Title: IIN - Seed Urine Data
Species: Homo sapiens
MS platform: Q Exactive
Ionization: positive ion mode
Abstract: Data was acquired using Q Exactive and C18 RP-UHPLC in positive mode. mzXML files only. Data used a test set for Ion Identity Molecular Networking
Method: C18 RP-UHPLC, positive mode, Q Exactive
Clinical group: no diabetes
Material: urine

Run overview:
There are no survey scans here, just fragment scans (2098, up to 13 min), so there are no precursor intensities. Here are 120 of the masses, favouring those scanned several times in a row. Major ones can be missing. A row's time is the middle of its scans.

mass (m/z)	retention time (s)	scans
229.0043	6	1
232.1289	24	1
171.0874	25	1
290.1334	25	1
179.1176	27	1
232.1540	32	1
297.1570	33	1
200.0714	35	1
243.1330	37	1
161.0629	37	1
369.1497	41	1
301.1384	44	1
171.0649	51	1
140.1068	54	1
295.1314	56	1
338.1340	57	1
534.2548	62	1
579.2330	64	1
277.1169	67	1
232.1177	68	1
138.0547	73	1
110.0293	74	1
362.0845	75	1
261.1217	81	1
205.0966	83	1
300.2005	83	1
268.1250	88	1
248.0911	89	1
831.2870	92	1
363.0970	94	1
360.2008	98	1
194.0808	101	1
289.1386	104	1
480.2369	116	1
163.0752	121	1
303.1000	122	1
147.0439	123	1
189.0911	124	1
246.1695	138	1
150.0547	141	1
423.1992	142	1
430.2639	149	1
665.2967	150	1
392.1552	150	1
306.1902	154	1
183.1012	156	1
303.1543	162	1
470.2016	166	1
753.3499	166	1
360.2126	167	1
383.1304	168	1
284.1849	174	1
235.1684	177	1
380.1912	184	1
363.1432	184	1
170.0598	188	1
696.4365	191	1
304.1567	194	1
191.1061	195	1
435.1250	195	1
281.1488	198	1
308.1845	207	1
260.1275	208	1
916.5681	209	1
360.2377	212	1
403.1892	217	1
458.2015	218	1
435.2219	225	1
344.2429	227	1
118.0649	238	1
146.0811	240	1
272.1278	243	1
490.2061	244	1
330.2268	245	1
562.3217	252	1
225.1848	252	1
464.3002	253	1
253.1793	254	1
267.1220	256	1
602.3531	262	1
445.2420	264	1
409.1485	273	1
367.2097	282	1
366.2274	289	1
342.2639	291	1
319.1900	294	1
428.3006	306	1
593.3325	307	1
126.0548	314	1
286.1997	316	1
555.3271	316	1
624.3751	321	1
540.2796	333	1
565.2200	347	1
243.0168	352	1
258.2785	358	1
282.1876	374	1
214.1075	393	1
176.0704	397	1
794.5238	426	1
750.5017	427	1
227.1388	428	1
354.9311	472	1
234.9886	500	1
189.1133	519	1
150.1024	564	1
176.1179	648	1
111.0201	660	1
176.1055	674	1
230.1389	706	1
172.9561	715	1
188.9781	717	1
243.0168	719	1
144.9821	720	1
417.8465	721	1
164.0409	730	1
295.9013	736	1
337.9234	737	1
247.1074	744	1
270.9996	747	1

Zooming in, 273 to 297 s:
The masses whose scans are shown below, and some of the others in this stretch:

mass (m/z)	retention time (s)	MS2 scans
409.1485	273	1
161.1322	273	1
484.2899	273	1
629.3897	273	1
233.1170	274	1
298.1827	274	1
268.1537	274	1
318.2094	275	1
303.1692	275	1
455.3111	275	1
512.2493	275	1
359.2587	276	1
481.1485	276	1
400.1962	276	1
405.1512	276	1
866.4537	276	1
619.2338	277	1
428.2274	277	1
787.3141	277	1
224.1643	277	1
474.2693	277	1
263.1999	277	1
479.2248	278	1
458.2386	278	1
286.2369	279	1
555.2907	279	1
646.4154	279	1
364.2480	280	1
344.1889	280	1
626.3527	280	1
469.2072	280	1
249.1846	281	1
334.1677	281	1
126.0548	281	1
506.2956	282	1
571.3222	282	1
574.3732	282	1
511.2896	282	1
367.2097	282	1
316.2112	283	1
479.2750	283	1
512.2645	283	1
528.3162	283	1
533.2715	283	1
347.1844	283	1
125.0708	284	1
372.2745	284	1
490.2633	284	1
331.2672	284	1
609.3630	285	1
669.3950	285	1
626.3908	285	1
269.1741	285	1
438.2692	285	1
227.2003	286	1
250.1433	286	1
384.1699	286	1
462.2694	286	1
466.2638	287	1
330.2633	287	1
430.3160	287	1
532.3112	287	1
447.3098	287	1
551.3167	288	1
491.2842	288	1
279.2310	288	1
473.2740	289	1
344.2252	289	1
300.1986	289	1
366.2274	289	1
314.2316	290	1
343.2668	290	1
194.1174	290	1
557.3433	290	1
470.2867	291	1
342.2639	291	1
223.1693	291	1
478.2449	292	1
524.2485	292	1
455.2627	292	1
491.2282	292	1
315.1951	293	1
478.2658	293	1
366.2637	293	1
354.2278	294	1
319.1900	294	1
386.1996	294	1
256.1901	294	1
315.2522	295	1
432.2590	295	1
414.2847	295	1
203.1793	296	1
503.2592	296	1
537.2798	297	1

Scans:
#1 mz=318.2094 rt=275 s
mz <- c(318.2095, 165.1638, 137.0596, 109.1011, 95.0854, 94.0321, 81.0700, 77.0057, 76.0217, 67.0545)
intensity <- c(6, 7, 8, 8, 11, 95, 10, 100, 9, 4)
Ion formula C16H32NO3S+; adduct and structure open. (p = 0.96).
Peak assignments:
  67.0545 C5H7+
  76.0217 C2H6NS+
  77.0057 C2H5OS+
  81.0700 C6H9+
  94.0321 C2H8NOS+
  95.0854 C7H11+
  109.1011 C8H13+
  137.0596 C8H9O2+
  165.1638 C12H21+
  318.2095 C16H32NO3S+ precursor

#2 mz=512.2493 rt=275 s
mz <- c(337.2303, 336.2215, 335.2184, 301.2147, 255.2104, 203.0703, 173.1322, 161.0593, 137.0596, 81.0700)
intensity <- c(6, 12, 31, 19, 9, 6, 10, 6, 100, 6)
By mass alone: 173.1322 C13H17+, 81.0700 C6H9+.

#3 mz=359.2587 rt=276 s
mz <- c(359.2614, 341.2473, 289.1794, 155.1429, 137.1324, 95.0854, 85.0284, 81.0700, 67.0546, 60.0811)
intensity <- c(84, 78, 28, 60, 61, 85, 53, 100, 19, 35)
Ion formula C23H35O3+; adduct and structure open. (p = 0.99).
Peak assignments:
  67.0546 C5H7+
  81.0700 C6H9+
  85.0284 C4H5O2+
  95.0854 C7H11+
  137.1324 C10H17+
  155.1429 C10H19O+
  289.1794 C18H25O3+
  341.2473 C23H33O2+
  359.2614 C23H35O3+ precursor

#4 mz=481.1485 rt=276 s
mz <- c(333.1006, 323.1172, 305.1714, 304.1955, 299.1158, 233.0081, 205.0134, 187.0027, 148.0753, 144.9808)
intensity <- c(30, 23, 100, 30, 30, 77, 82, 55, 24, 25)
Reads as metal adduct ion. (p = 0.53)

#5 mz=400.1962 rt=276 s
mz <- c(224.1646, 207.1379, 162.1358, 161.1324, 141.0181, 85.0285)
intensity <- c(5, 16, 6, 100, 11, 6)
[M+NH4]+ of C19H26O8; probably CC(C)Cc1ccc(C(C)C(=O)OC2OC(C(=O)O)C(O)C(O)C2O)cc1 or a near isomer. (p = 0.71).
Peak assignments:
  85.0285 C4H5O2+
  141.0181 C6H5O4+
  161.1324 C12H17+
  207.1379 C13H19O2+
  224.1646 C13H22NO2+

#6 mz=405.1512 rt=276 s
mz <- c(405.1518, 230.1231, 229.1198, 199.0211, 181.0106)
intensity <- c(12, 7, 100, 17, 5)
Elutes with scan 5, and together they fit one molecule, C19H26O8, as [M+NH4]+ there and [M+Na]+ here. The ion is then C19H26NaO8+.
Peak assignments:
  181.0106 C6H6NaO5+
  199.0211 C6H8NaO6+
  229.1198 C13H18NaO2+
  405.1518 C19H26NaO8+ precursor
Chance of each structure for C19H26O8 [M+Na]+:
  CC(C)Cc1ccc(C(C)C(=O)OC2OC(C(=O)O)C(O)C(O)C2O)cc1 (48%)
  other (52%)

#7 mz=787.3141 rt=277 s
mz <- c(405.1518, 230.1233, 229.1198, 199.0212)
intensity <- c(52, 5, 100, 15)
Comes out with scan 5, and the two masses fit one molecule, C19H26O8, as [M+NH4]+ there and [2M+Na]+ here. The ion is then C38H52NaO16+.
Peak assignments:
  199.0212 C6H8NaO6+
  229.1198 C13H18NaO2+
  405.1518 C19H26NaO8+

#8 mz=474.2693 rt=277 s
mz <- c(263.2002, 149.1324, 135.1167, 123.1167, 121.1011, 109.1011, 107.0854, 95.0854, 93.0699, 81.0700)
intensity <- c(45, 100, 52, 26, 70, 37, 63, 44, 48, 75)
Likely formula C23H36O9 ([M+NH4]+, ion C23H40NO9+). (p = 0.95).
Peak assignments:
  81.0700 C6H9+
  93.0699 C7H9+
  95.0854 C7H11+
  107.0854 C8H11+
  109.1011 C8H13+
  121.1011 C9H13+
  123.1167 C9H15+
  135.1167 C10H15+
  149.1324 C11H17+
  263.2002 C17H27O2+

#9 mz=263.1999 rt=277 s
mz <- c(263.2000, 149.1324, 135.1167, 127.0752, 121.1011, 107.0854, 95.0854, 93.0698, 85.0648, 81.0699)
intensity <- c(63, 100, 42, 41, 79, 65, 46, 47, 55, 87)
Ion formula C17H27O2+; adduct and structure open. (p = 1.00).
Peak assignments:
  81.0699 C6H9+
  85.0648 C5H9O+
  93.0698 C7H9+
  95.0854 C7H11+
  107.0854 C8H11+
  121.1011 C9H13+
  127.0752 C7H11O2+
  135.1167 C10H15+
  149.1324 C11H17+
  263.2000 C17H27O2+ precursor

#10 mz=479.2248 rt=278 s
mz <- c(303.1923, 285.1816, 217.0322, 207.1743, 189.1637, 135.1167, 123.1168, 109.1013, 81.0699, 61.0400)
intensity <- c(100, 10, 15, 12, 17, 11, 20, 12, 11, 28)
Comes out with scan 8, and together they fit one molecule, C23H36O9, as [M+NH4]+ there and [M+Na]+ here. So this ion is probably C23H36NaO9+.
Peak assignments:
  81.0699 C6H9+
  109.1013 C8H13+
  123.1168 C9H15+
  135.1167 C10H15+
  189.1637 C14H21+
  207.1743 C14H23O+
  217.0322 C6H10NaO7+
  285.1816 C17H26NaO2+
  303.1923 C17H28NaO3+

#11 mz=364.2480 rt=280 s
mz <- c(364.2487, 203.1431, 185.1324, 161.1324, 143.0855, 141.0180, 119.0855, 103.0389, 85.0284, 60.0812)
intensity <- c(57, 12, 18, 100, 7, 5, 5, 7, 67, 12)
CAR 14:4, C21H33NO4, [M+H]+; acylcarnitine by its class-specific fragments.
Peak assignments:
  60.0812 C3H10N+
  85.0284 C4H5O2+
  103.0389 C4H7O3+
  119.0855 C9H11+
  141.0180 C6H5O4+
  143.0855 C11H11+
  161.1324 C12H17+
  185.1324 C14H17+
  203.1431 C14H19O+
  364.2487 C21H34NO4+ precursor

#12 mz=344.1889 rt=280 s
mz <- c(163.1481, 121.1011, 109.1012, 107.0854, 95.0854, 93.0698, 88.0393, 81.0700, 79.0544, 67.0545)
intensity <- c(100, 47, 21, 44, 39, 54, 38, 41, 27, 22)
Best ion formula, uncertain: C17H30NO4S+. (p = 0.88).
Peak assignments:
  67.0545 C5H7+
  79.0544 C6H7+
  81.0700 C6H9+
  88.0393 C3H6NO2+
  93.0698 C7H9+
  95.0854 C7H11+
  107.0854 C8H11+
  109.1012 C8H13+
  121.1011 C9H13+
  163.1481 C12H19+

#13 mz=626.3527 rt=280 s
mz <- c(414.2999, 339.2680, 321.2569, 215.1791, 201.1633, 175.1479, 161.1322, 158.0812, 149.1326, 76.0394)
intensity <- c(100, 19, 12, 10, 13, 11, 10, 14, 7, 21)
Likely formula C32H51NO11 ([M+H]+, ion C32H52NO11+). (p = 0.96).
Peak assignments:
  76.0394 C2H6NO2+
  149.1326 C11H17+
  158.0812 C7H12NO3+
  161.1322 C12H17+
  175.1479 C13H19+
  201.1633 C15H21+
  215.1791 C16H23+
  321.2569 C24H33+
  339.2680 C24H35O+
  414.2999 C26H40NO3+
Chance of each structure for C32H51NO11 [M+H]+:
  Glycochenodeoxycholic acid 3-glucuronide, CC(CCC(=O)NCC(=O)O)C1CCC2C3C(O)CC4CC(OC5OC(C(=O)O)C(O)C(O)C5O)CCC4(C)C3CCC12C (17%)
  CC(CCC(=O)NCC(=O)O)C1CCC2C3CCC4CC(OC5OC(C(=O)O)C(O)C(O)C5O)CCC4(C)C3CC(O)C12C (in silico) (12%)
  other (71%)

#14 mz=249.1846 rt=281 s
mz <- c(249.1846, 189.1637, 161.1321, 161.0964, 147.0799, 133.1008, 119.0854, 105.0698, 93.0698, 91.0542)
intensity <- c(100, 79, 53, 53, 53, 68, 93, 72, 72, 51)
Ion formula C16H25O2+; adduct and structure open. (p = 1.00).
Peak assignments:
  91.0542 C7H7+
  93.0698 C7H9+
  105.0698 C8H9+
  119.0854 C9H11+
  133.1008 C10H13+
  147.0799 C10H11O+
  161.0964 C11H13O+
  161.1321 C12H17+
  189.1637 C14H21+
  249.1846 C16H25O2+ precursor

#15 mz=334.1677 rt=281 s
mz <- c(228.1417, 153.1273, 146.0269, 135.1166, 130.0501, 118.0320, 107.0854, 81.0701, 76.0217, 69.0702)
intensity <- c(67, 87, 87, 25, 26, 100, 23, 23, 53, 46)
Likely formula C15H27NO5S ([M+H]+, ion C15H28NO5S+). (p = 0.99).
Peak assignments:
  69.0702 C5H9+
  76.0217 C2H6NS+
  81.0701 C6H9+
  107.0854 C8H11+
  118.0320 C4H8NOS+
  130.0501 C5H8NO3+
  135.1166 C10H15+
  146.0269 C5H8NO2S+
  153.1273 C10H17O+
  228.1417 C12H22NOS+
Chance of each structure for C15H27NO5S [M+H]+:
  CCCCCCCC(CC(=O)O)SCC(NC(C)=O)C(=O)O (in silico) (11%)
  CCCCCCCC(O)CC(=O)SCC(NC(C)=O)C(=O)O (in silico) (4%)
  other (85%)

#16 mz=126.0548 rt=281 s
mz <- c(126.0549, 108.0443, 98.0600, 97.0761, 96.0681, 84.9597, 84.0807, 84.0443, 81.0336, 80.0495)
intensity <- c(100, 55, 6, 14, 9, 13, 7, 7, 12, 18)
Likely formula C6H7NO2 ([M+H]+, ion C6H8NO2+). (p = 0.91).
Peak assignments:
  80.0495 C5H6N+
  81.0336 C5H5O+
  84.0443 C4H6NO+
  98.0600 C5H8NO+
  108.0443 C6H6NO+
  126.0549 C6H8NO2+ precursor
Chance of each structure for C6H7NO2 [M+H]+:
  4-aminobenzene-1,3-diol, Nc1ccc(O)cc1O (14%)
  4-Aminocatechol, Nc1ccc(O)c(O)c1 (12%)
  3-aminobenzene-1,2-diol, Nc1cccc(O)c1O (7%)
  2-aminobenzene-1,3-diol, Nc1c(O)cccc1O (5%)
  aminohydroquinone, Nc1cc(O)ccc1O (4%)
  other (58%)

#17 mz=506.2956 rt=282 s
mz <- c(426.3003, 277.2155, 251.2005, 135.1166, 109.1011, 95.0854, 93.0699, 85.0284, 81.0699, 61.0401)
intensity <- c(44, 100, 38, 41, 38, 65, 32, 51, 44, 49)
Likely formula C24H40O10 ([M+NH4]+, ion C24H44NO10+). (p = 0.91).
Peak assignments:
  81.0699 C6H9+
  85.0284 C4H5O2+
  93.0699 C7H9+
  95.0854 C7H11+
  109.1011 C8H13+
  135.1166 C10H15+
  251.2005 C16H27O2+
  277.2155 C18H29O2+

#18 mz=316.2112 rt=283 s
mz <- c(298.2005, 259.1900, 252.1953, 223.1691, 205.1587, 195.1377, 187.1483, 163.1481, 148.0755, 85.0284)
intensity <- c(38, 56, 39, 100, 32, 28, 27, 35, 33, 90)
[M+H]+ of CAR 9:1;O, C16H29NO5 (rule-based lipid annotation). Only the carbons, unsaturation and extra oxygens of the chain are known.
Peak assignments:
  85.0284 C4H5O2+
  148.0755 C9H10NO+
  163.1481 C12H19+
  187.1483 C14H19+
  195.1377 C12H19O2+
  205.1587 C14H21O+
  223.1691 C14H23O2+
  252.1953 C15H26NO2+
  259.1900 C14H27O4+
  298.2005 C16H28NO4+

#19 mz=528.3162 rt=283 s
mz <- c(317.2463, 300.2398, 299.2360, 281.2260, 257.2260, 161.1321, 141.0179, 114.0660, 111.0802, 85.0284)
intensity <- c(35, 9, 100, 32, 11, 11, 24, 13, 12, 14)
Likely formula C27H42O9 ([M+NH4]+, ion C27H46NO9+). (p = 0.94).
Peak assignments:
  85.0284 C4H5O2+
  111.0802 C7H11O+
  141.0179 C6H5O4+
  161.1321 C12H17+
  257.2260 C19H29+
  281.2260 C21H29+
  299.2360 C21H31O+
  317.2463 C21H33O2+

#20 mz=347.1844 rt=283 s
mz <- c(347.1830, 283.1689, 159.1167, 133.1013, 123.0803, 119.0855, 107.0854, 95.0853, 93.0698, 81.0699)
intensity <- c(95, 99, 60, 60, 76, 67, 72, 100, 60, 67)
Ion formula C20H27O5+; adduct and structure open. (p = 1.00).
Peak assignments:
  81.0699 C6H9+
  93.0698 C7H9+
  95.0853 C7H11+
  107.0854 C8H11+
  119.0855 C9H11+
  123.0803 C8H11O+
  133.1013 C10H13+
  159.1167 C12H15+
  283.1689 C19H23O2+
  347.1830 C20H27O5+ precursor

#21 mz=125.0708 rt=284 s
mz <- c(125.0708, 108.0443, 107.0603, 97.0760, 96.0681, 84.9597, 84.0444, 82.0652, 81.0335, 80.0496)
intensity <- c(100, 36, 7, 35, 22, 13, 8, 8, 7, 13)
Likely formula C6H8N2O ([M+H]+, ion C6H9N2O+). (p = 0.80).
Peak assignments:
  80.0496 C5H6N+
  81.0335 C5H5O+
  82.0652 C5H8N+
  84.0444 C4H6NO+
  97.0760 C5H9N2+
  107.0603 C6H7N2+
  108.0443 C6H6NO+
  125.0708 C6H9N2O+ precursor

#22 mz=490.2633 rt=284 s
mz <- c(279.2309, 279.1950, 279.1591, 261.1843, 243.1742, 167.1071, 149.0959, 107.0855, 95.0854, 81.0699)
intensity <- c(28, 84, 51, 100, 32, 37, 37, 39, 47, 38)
Likely formula C23H36O10 ([M+NH4]+, ion C23H40NO10+). (p = 0.97).
Peak assignments:
  81.0699 C6H9+
  95.0854 C7H11+
  107.0855 C8H11+
  149.0959 C10H13O+
  167.1071 C10H15O2+
  243.1742 C17H23O+
  261.1843 C17H25O2+
  279.1591 C16H23O4+
  279.1950 C17H27O3+
  279.2309 C18H31O2+

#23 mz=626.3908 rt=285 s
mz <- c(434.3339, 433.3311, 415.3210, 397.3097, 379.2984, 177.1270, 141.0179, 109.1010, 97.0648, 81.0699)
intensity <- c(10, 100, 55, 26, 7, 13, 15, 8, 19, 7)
Likely formula C33H52O10 ([M+NH4]+, ion C33H56NO10+). (p = 0.91).
Peak assignments:
  81.0699 C6H9+
  97.0648 C6H9O+
  109.1010 C8H13+
  141.0179 C6H5O4+
  177.1270 C12H17O+
  397.3097 C27H41O2+
  415.3210 C27H43O3+
  433.3311 C27H45O4+

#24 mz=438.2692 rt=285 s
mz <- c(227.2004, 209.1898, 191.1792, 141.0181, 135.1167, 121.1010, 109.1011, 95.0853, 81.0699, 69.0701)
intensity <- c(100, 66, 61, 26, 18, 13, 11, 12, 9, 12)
Likely formula C20H36O9 ([M+NH4]+, ion C20H40NO9+). (p = 0.99).
Peak assignments:
  69.0701 C5H9+
  81.0699 C6H9+
  95.0853 C7H11+
  109.1011 C8H13+
  121.1010 C9H13+
  135.1167 C10H15+
  141.0181 C6H5O4+
  191.1792 C14H23+
  209.1898 C14H25O+
  227.2004 C14H27O2+

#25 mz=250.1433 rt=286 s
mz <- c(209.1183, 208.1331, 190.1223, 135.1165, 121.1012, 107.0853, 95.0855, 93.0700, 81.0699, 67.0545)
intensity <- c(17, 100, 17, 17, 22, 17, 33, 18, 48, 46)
Ion formula C14H20NO3+; adduct and structure open. (p = 0.99).
Peak assignments:
  67.0545 C5H7+
  81.0699 C6H9+
  93.0700 C7H9+
  95.0855 C7H11+
  107.0853 C8H11+
  121.1012 C9H13+
  135.1165 C10H15+
  190.1223 C12H16NO+
  208.1331 C12H18NO2+

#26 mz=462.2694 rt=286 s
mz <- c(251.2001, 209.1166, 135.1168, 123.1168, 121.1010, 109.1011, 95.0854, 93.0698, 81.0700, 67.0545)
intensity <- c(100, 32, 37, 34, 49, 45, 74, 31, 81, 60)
Ion formula C22H40NO9+; adduct and structure open. (p = 0.93).
Peak assignments:
  67.0545 C5H7+
  81.0700 C6H9+
  93.0698 C7H9+
  95.0854 C7H11+
  109.1011 C8H13+
  121.1010 C9H13+
  123.1168 C9H15+
  135.1168 C10H15+
  209.1166 C12H17O3+
  251.2001 C16H27O2+

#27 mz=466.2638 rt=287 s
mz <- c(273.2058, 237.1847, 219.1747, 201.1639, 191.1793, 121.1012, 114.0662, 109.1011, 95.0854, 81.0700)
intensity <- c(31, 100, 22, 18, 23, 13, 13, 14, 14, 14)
Likely formula C21H36O10 ([M+NH4]+, ion C21H40NO10+). (p = 0.97).
Peak assignments:
  81.0700 C6H9+
  95.0854 C7H11+
  109.1011 C8H13+
  121.1012 C9H13+
  191.1793 C14H23+
  201.1639 C15H21+
  219.1747 C15H23O+
  237.1847 C15H25O2+
  273.2058 C15H29O4+

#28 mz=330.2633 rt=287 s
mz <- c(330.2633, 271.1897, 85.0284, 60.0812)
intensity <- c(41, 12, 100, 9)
Lipid: CAR 11:0 (C18H35NO4, [M+H]+).
Peak assignments:
  60.0812 C3H10N+
  85.0284 C4H5O2+
  271.1897 C15H27O4+
  330.2633 C18H36NO4+ precursor

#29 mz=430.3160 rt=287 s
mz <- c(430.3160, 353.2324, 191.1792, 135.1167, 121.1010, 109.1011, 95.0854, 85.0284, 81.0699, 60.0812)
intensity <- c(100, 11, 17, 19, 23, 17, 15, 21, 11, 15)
acylcarnitine; CAR 16:1;O2; C23H43NO6; [M+H]+.
Peak assignments:
  60.0812 C3H10N+
  81.0699 C6H9+
  85.0284 C4H5O2+
  95.0854 C7H11+
  109.1011 C8H13+
  121.1010 C9H13+
  135.1167 C10H15+
  191.1792 C14H23+
  353.2324 C20H33O5+
  430.3160 C23H44NO6+ precursor

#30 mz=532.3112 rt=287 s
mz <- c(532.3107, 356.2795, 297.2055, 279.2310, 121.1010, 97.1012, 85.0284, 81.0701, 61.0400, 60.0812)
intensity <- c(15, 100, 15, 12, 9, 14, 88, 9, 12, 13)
Ion formula C26H46NO10+; adduct and structure open. Another ion of the same compound would help confirm this. (p = 0.92).
Peak assignments:
  60.0812 C3H10N+
  81.0701 C6H9+
  85.0284 C4H5O2+
  97.1012 C7H13+
  121.1010 C9H13+
  279.2310 C18H31O2+
  297.2055 C17H29O4+
  356.2795 C20H38NO4+
  532.3107 C26H46NO10+ precursor

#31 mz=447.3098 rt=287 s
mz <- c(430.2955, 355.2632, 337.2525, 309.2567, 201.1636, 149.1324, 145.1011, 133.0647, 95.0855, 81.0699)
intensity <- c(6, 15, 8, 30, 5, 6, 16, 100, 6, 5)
Likely formula C27H42O5 ([M+H]+, ion C27H43O5+). (p = 0.71).
Peak assignments:
  81.0699 C6H9+
  95.0855 C7H11+
  133.0647 C9H9O+
  145.1011 C11H13+
  149.1324 C11H17+
  201.1636 C15H21+
  309.2567 C23H33+
  337.2525 C24H33O+
  355.2632 C24H35O2+

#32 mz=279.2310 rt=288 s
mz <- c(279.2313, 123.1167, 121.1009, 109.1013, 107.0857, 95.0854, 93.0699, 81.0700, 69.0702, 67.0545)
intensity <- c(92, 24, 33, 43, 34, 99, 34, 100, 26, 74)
Ion formula C18H31O2+; adduct and structure open. (p = 1.00).
Peak assignments:
  67.0545 C5H7+
  69.0702 C5H9+
  81.0700 C6H9+
  93.0699 C7H9+
  95.0854 C7H11+
  107.0857 C8H11+
  109.1013 C8H13+
  121.1009 C9H13+
  123.1167 C9H15+
  279.2313 C18H31O2+ precursor

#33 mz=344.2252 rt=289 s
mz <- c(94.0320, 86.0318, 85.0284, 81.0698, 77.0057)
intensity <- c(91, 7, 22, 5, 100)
Ion formula C18H34NO3S+; adduct and structure open. (p = 0.93).
Peak assignments:
  77.0057 C2H5OS+
  81.0698 C6H9+
  85.0284 C4H5O2+
  94.0320 C2H8NOS+

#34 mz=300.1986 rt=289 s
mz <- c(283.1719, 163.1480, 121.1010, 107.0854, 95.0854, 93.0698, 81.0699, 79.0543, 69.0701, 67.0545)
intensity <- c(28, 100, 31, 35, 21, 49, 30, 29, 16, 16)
Ion formula C16H30NO2S+; adduct and structure open. (p = 0.93).
Peak assignments:
  67.0545 C5H7+
  69.0701 C5H9+
  79.0543 C6H7+
  81.0699 C6H9+
  93.0698 C7H9+
  95.0854 C7H11+
  107.0854 C8H11+
  121.1010 C9H13+
  163.1480 C12H19+
  283.1719 C16H27O2S+

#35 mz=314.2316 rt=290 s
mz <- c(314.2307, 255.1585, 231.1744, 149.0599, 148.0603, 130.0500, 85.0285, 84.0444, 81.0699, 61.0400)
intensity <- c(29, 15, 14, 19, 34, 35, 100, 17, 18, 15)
Lipid: CAR 10:1 (C17H31NO4, [M+H]+).
Peak assignments:
  81.0699 C6H9+
  84.0444 C4H6NO+
  85.0285 C4H5O2+
  130.0500 C5H8NO3+
  148.0603 C5H10NO4+
  149.0599 C9H9O2+
  231.1744 C16H23O+
  255.1585 C14H23O4+
  314.2307 C17H32NO4+ precursor

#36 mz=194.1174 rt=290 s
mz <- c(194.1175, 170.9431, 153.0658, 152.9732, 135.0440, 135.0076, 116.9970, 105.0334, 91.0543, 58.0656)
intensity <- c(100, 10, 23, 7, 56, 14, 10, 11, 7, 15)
Ion formula C11H16NO2+; adduct and structure open. (p = 0.96).
Peak assignments:
  58.0656 C3H8N+
  91.0543 C7H7+
  105.0334 C7H5O+
  135.0440 C8H7O2+
  194.1175 C11H16NO2+ precursor

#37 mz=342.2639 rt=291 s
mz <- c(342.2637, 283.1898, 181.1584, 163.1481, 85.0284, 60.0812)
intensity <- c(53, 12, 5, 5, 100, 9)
[M+H]+ of CAR 12:1, C19H35NO4 (rule-based lipid annotation).
Peak assignments:
  60.0812 C3H10N+
  85.0284 C4H5O2+
  163.1481 C12H19+
  181.1584 C12H21O+
  283.1898 C16H27O4+
  342.2637 C19H36NO4+ precursor

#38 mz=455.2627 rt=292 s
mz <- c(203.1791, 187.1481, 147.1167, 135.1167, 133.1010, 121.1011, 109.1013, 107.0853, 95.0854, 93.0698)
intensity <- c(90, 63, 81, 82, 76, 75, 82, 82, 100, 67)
Ion formula C24H39O8+; adduct and structure open. (p = 0.93).
Peak assignments:
  93.0698 C7H9+
  95.0854 C7H11+
  107.0853 C8H11+
  109.1013 C8H13+
  121.1011 C9H13+
  133.1010 C10H13+
  135.1167 C10H15+
  147.1167 C11H15+
  187.1481 C14H19+
  203.1791 C15H23+

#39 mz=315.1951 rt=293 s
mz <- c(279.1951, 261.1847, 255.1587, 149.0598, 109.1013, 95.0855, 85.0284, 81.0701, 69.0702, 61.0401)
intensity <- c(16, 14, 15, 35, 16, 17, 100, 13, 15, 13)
Ion formula C20H27O3+; adduct and structure open. (p = 1.00).
Peak assignments:
  69.0702 C5H9+
  81.0701 C6H9+
  85.0284 C4H5O2+
  95.0855 C7H11+
  109.1013 C8H13+
  149.0598 C9H9O2+
  261.1847 C17H25O2+

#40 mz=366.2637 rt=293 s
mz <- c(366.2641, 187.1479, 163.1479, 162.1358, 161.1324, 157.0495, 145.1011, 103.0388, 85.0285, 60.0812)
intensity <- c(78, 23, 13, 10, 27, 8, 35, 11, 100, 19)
Fragments are those of a acylcarnitine. Mass fits CAR 14:3, C21H35NO4, as [M+H]+.
Peak assignments:
  60.0812 C3H10N+
  85.0285 C4H5O2+
  103.0388 C4H7O3+
  145.1011 C11H13+
  157.0495 C7H9O4+
  161.1324 C12H17+
  163.1479 C12H19+
  187.1479 C14H19+
  366.2641 C21H36NO4+ precursor

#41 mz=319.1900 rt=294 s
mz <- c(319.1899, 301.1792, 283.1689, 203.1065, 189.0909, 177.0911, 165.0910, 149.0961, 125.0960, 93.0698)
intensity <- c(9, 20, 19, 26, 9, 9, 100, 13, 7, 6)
Ion formula C19H27O4+; adduct and structure open. (p = 1.00).
Peak assignments:
  93.0698 C7H9+
  125.0960 C8H13O+
  149.0961 C10H13O+
  165.0910 C10H13O2+
  177.0911 C11H13O2+
  189.0909 C12H13O2+
  203.1065 C13H15O2+
  283.1689 C19H23O2+
  301.1792 C19H25O3+
  319.1899 C19H27O4+ precursor

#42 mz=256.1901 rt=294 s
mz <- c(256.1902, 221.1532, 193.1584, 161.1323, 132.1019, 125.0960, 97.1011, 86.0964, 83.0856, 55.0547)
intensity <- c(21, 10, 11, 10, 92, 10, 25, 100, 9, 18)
Ion formula C14H26NO3+; adduct and structure open. (p = 1.00).
Peak assignments:
  55.0547 C4H7+
  83.0856 C6H11+
  86.0964 C5H12N+
  97.1011 C7H13+
  125.0960 C8H13O+
  132.1019 C6H14NO2+
  161.1323 C12H17+
  193.1584 C13H21O+
  221.1532 C14H21O2+
  256.1902 C14H26NO3+ precursor

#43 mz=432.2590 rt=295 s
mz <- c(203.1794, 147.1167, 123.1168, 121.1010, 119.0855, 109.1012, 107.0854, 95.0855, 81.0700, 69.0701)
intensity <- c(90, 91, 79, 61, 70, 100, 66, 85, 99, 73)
Likely formula C21H34O8 ([M+NH4]+, ion C21H38NO8+). (p = 0.91).
Peak assignments:
  69.0701 C5H9+
  81.0700 C6H9+
  95.0855 C7H11+
  107.0854 C8H11+
  109.1012 C8H13+
  119.0855 C9H11+
  121.1010 C9H13+
  123.1168 C9H15+
  147.1167 C11H15+
  203.1794 C15H23+

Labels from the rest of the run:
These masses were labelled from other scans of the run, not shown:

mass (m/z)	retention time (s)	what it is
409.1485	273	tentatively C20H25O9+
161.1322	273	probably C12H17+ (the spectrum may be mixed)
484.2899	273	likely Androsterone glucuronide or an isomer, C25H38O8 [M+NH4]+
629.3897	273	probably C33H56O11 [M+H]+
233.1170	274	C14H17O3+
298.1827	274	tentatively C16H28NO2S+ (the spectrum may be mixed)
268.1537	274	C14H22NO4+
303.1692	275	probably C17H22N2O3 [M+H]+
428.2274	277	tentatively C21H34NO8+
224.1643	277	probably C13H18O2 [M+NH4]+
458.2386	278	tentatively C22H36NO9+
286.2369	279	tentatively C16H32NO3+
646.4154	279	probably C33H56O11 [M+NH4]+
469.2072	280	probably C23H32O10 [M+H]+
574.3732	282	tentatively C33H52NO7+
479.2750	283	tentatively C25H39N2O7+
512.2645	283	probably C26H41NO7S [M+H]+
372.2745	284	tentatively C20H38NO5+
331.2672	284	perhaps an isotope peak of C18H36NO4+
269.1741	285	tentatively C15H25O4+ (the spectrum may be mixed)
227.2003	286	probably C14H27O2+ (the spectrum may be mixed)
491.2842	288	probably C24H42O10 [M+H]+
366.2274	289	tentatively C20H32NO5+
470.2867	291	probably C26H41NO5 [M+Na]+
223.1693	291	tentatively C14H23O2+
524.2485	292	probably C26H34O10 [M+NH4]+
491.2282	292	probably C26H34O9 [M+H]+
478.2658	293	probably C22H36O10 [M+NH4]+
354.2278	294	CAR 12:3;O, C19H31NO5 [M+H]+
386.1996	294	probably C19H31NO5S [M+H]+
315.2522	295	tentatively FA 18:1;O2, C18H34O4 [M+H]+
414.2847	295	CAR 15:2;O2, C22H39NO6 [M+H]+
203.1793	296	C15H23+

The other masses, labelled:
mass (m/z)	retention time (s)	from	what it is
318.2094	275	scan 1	C16H32NO3S+
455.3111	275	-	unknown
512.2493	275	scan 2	unknown
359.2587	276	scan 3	C23H35O3+
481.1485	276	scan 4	probably a metal adduct ion
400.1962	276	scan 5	likely CC(C)Cc1ccc(C(C)C(=O)OC2OC(C(=O)O)C(O)C(O)C2O)cc1 or an isomer, C19H26O8 [M+NH4]+
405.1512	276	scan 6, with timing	probably [M+Na]+ of the molecule that gives 400.1962 (C19H26O8)
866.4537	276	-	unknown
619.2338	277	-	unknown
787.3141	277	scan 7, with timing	probably [2M+Na]+ of the molecule that gives 400.1962 (C19H26O8)
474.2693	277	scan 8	probably C23H36O9 [M+NH4]+
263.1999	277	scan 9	C17H27O2+
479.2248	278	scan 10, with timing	probably [M+Na]+ of the molecule that gives 474.2693 (C23H36O9)
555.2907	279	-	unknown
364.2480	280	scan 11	CAR 14:4, C21H33NO4 [M+H]+
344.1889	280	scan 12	tentatively C17H30NO4S+
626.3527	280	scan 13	probably C32H51NO11 [M+H]+
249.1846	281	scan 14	C16H25O2+
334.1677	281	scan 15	probably C15H27NO5S [M+H]+
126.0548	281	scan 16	probably C6H7NO2 [M+H]+
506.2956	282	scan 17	probably C24H40O10 [M+NH4]+
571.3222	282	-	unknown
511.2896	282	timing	probably [M+H]+ of the molecule that gives 528.3162 (C27H42O9)
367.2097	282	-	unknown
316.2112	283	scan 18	CAR 9:1;O, C16H29NO5 [M+H]+
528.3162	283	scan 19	probably C27H42O9 [M+NH4]+
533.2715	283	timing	probably [M+Na]+ of the molecule that gives 528.3162 (C27H42O9)
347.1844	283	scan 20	C20H27O5+
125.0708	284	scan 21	probably C6H8N2O [M+H]+
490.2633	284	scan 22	probably C23H36O10 [M+NH4]+
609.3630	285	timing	probably [M+H]+ of the molecule that gives 626.3908 (C33H52O10)
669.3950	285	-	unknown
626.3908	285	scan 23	probably C33H52O10 [M+NH4]+
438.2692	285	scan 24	probably C20H36O9 [M+NH4]+
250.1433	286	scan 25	C14H20NO3+
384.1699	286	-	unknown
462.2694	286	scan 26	C22H40NO9+
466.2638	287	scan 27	probably C21H36O10 [M+NH4]+
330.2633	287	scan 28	CAR 11:0, C18H35NO4 [M+H]+
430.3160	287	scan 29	CAR 16:1;O2, C23H43NO6 [M+H]+
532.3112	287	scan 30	probably C26H46NO10+
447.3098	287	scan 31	probably C27H42O5 [M+H]+
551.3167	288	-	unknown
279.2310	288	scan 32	C18H31O2+
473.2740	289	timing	probably [M+H-H2O]+ of the molecule that gives 491.2842 (C24H42O10)
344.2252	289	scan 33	C18H34NO3S+
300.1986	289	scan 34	C16H30NO2S+
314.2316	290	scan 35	CAR 10:1, C17H31NO4 [M+H]+
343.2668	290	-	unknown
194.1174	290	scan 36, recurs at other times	C11H16NO2+ (perhaps background, or a peak's tail)
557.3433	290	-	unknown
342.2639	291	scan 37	CAR 12:1, C19H35NO4 [M+H]+
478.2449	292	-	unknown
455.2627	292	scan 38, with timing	probably [M+H-2H2O]+ of the molecule that gives 491.2842 (C24H42O10)
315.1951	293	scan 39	C20H27O3+
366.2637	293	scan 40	CAR 14:3, C21H35NO4 [M+H]+
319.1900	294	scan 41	C19H27O4+
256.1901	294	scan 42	C14H26NO3+
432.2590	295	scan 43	probably C21H34O8 [M+NH4]+
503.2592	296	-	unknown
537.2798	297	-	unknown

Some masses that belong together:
- At 276 s, 3 masses probably come from one molecule, likely CC(C)Cc1ccc(C(C)C(=O)OC2OC(C(=O)O)C(O)C(O)C2O)cc1 or an isomer (C19H26O8): 400.1962 [M+NH4]+, 405.1512 [M+Na]+ and 787.3141 [2M+Na]+.
- At 277 s, 2 masses probably come from one molecule, C23H36O9: 474.2693 [M+NH4]+ and 479.2248 [M+Na]+.
- At 283 s, 3 masses probably come from one molecule, C27H42O9: 528.3162 [M+NH4]+, 511.2896 [M+H]+ and 533.2715 [M+Na]+.
- At 285 s, 2 masses probably come from one molecule, C33H52O10: 626.3908 [M+NH4]+ and 609.3630 [M+H]+.
- At 288 s, 3 masses probably come from one molecule, C24H42O10: 491.2842 [M+H]+, 473.2740 [M+H-H2O]+ and 455.2627 [M+H-2H2O]+.